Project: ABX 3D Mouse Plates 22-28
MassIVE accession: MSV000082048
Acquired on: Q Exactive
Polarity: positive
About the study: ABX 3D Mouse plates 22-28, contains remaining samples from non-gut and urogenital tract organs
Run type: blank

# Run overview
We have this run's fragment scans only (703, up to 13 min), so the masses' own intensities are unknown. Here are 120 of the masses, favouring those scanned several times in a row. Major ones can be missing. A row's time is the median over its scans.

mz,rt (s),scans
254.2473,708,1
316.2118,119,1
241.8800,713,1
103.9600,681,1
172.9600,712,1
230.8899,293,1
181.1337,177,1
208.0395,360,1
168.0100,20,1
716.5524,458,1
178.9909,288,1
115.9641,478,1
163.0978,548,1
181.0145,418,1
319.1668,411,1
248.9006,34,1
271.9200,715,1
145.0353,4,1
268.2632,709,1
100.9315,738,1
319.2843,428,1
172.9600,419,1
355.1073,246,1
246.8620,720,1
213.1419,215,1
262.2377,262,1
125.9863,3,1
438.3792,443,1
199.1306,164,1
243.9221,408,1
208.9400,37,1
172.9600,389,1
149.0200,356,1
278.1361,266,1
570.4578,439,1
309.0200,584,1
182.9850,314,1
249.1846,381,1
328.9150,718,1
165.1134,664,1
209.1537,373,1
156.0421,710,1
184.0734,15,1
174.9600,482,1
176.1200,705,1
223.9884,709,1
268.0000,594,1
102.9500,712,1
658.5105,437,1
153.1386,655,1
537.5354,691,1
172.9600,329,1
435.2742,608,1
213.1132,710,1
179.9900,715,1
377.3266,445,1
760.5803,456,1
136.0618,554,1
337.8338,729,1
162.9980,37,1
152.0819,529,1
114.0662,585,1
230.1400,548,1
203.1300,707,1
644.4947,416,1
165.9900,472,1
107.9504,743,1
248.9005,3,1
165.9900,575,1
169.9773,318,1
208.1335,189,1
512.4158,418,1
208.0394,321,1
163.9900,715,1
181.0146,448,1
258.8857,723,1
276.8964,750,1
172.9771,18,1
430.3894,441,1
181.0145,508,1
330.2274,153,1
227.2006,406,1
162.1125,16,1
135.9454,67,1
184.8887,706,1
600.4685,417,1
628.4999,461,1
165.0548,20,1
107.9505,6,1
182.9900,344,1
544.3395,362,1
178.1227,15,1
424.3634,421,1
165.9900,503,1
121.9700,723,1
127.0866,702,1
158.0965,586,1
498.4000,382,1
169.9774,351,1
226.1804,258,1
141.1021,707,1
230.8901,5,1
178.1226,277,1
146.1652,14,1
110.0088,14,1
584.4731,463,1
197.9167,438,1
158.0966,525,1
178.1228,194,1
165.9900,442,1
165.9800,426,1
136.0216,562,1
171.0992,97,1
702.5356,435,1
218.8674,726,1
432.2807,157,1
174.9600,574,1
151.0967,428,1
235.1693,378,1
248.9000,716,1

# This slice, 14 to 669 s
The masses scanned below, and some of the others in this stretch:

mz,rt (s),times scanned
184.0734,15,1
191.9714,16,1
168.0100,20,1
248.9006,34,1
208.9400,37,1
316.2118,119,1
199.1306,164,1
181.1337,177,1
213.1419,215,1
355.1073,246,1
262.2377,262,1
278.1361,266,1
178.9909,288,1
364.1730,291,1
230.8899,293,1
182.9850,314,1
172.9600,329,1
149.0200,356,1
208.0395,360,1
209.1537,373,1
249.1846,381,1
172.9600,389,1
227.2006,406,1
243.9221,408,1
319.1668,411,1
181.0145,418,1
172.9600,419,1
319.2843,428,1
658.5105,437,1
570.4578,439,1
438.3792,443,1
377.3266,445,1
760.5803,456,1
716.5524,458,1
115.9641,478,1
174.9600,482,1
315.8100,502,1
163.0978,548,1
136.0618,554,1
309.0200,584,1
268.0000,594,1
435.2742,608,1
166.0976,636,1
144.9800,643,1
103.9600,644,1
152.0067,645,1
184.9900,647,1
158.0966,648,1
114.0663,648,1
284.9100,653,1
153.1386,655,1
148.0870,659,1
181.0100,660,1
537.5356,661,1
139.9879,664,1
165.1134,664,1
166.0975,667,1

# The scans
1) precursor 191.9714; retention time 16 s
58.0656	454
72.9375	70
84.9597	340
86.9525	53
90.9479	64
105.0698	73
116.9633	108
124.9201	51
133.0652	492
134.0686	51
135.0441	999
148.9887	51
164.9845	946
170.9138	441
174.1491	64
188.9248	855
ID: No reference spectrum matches. Formula: undetermined.

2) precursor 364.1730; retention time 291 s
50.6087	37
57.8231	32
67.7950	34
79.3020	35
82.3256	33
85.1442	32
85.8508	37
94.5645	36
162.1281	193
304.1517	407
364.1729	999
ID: Ion formula probably C17H27NNaO6+. This scan alone may not settle the call.
Fragment ions:
- 364.1729 = C17H27NNaO6+ (precursor)
- 304.1517 = C15H23NNaO4+ loss of C2H4O2
- 162.1281 = C11H16N+

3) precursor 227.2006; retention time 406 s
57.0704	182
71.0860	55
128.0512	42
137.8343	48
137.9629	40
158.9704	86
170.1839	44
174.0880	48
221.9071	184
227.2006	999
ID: Ion formula probably C14H27O2+.

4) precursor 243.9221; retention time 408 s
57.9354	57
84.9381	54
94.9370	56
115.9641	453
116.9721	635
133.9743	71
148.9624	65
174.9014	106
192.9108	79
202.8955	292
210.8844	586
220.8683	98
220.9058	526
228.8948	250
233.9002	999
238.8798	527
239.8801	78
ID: Reads as inorganic or metal-containing ion.

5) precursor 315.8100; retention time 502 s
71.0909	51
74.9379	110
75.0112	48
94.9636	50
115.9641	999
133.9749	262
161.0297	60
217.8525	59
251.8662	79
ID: Reads as inorganic or metal-containing ion.

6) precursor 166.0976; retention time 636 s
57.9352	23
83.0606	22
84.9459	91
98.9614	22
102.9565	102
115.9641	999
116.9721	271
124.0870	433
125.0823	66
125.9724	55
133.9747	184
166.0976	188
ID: Composition C8H12N3O+; not identified further. This scan alone may not settle the call. Much of the strong signal is not assigned to this ion.

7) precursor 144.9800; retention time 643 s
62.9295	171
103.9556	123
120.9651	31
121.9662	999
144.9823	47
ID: Reads as inorganic or metal-containing ion. This scan alone may not settle the call.

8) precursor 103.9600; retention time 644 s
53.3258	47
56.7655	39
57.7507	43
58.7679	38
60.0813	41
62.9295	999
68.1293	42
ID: Reads as inorganic or metal-containing ion. This scan alone may not settle the call.

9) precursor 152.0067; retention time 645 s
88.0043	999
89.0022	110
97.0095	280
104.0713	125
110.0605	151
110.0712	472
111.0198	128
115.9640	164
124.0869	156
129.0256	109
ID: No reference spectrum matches. Formula: undetermined.

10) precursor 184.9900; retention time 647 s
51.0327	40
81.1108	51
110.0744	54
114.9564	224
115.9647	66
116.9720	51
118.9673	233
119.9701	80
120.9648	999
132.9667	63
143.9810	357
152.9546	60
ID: Reads as inorganic or metal-containing ion.

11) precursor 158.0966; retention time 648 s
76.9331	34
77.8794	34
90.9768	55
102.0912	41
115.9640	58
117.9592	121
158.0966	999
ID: Reads as inorganic or metal-containing ion.

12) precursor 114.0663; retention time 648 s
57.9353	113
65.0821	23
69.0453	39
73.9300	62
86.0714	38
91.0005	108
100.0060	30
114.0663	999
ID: C4H8N3O+; most likely C4H7N3O as [M+H]+. No structure assigned.

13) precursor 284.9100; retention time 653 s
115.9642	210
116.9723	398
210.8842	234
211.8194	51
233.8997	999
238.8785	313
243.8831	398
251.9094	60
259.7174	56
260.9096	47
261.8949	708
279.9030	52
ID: Reads as inorganic or metal-containing ion.

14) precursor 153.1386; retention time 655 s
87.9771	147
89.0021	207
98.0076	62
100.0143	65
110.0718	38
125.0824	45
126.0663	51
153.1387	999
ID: Ion formula probably C9H17N2+. This scan alone may not settle the call.

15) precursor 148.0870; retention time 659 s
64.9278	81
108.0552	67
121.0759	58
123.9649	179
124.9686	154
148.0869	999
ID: Ion formula probably C8H10N3+.

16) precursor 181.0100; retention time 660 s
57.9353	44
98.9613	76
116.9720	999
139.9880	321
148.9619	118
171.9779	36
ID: Reads as inorganic or metal-containing ion.

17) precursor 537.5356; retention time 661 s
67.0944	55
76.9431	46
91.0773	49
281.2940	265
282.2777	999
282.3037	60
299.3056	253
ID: [M+H]+ of C34H68N2O2; probably N-[2-(hexadecanoylamino)ethyl]hexadecanamide, CCCCCCCCCCCCCCCC(=O)NCCNC(=O)CCCCCCCCCCCCCCC or a near isomer. Likely class: Fatty Acyls.
Fragment ions:
- 299.3056 = C18H39N2O+
- 282.2777 = C18H36NO+
- 281.2940 = C18H37N2+

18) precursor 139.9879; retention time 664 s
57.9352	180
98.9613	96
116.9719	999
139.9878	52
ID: Reads as inorganic or metal-containing ion.

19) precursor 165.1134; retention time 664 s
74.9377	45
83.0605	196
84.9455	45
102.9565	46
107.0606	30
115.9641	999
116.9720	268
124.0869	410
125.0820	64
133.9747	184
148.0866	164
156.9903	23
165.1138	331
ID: Ion formula probably C8H13N4+. This scan alone may not settle the call. Much of the strong signal is not assigned to this ion.

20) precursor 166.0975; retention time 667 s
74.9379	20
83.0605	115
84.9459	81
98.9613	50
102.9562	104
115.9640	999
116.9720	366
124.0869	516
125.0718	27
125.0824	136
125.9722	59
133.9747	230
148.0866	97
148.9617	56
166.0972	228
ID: Composition C8H12N3O+; not identified further. This scan alone may not settle the call. Much of the strong signal is not assigned to this ion.

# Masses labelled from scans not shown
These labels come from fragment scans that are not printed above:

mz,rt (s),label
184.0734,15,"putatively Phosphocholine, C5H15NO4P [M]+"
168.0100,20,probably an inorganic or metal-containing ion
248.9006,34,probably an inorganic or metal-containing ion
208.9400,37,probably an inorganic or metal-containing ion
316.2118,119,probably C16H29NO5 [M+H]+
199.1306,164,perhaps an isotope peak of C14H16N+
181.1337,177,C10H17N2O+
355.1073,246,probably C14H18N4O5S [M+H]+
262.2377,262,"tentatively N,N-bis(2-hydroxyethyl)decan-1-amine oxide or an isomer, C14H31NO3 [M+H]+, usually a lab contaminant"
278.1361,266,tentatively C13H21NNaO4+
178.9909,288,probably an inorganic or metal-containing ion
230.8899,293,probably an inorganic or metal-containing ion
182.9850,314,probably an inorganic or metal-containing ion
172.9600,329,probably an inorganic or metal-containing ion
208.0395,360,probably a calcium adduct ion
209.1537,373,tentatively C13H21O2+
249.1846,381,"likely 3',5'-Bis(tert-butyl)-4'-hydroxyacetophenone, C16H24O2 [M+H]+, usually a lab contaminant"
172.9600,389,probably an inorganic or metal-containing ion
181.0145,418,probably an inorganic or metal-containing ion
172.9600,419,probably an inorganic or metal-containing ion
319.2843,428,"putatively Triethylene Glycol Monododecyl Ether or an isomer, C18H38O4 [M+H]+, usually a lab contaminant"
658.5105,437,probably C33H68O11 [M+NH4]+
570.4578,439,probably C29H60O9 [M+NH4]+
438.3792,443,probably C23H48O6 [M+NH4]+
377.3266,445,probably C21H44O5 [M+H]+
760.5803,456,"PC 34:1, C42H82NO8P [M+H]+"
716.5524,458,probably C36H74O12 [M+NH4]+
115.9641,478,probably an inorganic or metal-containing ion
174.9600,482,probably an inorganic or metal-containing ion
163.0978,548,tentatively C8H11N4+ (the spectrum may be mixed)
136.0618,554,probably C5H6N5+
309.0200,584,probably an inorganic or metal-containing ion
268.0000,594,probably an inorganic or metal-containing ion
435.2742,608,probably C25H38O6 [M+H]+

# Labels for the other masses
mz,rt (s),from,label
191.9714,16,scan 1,unassigned
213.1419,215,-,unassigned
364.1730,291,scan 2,tentatively C17H27NNaO6+
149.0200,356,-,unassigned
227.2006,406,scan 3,tentatively C14H27O2+
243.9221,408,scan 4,probably an inorganic or metal-containing ion
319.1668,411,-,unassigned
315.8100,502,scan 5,probably an inorganic or metal-containing ion
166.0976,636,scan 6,probably C8H12N3O+ (the spectrum may be mixed)
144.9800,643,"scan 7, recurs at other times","probably an inorganic or metal-containing ion (perhaps background, or a peak's tail)"
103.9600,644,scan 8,probably an inorganic or metal-containing ion
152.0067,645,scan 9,unassigned
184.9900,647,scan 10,probably an inorganic or metal-containing ion
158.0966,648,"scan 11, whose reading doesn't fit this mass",unassigned
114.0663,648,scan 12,probably C4H7N3O [M+H]+
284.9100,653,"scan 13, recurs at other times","probably an inorganic or metal-containing ion (perhaps background, or a peak's tail)"
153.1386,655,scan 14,tentatively C9H17N2+
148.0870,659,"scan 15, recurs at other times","tentatively C8H10N3+ (perhaps background, or a peak's tail)"
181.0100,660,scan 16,probably an inorganic or metal-containing ion
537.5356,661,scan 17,"likely N-[2-(hexadecanoylamino)ethyl]hexadecanamide or an isomer, C34H68N2O2 [M+H]+, usually a lab contaminant"
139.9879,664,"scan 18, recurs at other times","probably an inorganic or metal-containing ion (perhaps background, or a peak's tail)"
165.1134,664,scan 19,tentatively C8H13N4+ (the spectrum may be mixed)
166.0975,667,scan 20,probably C8H12N3O+ (the spectrum may be mixed)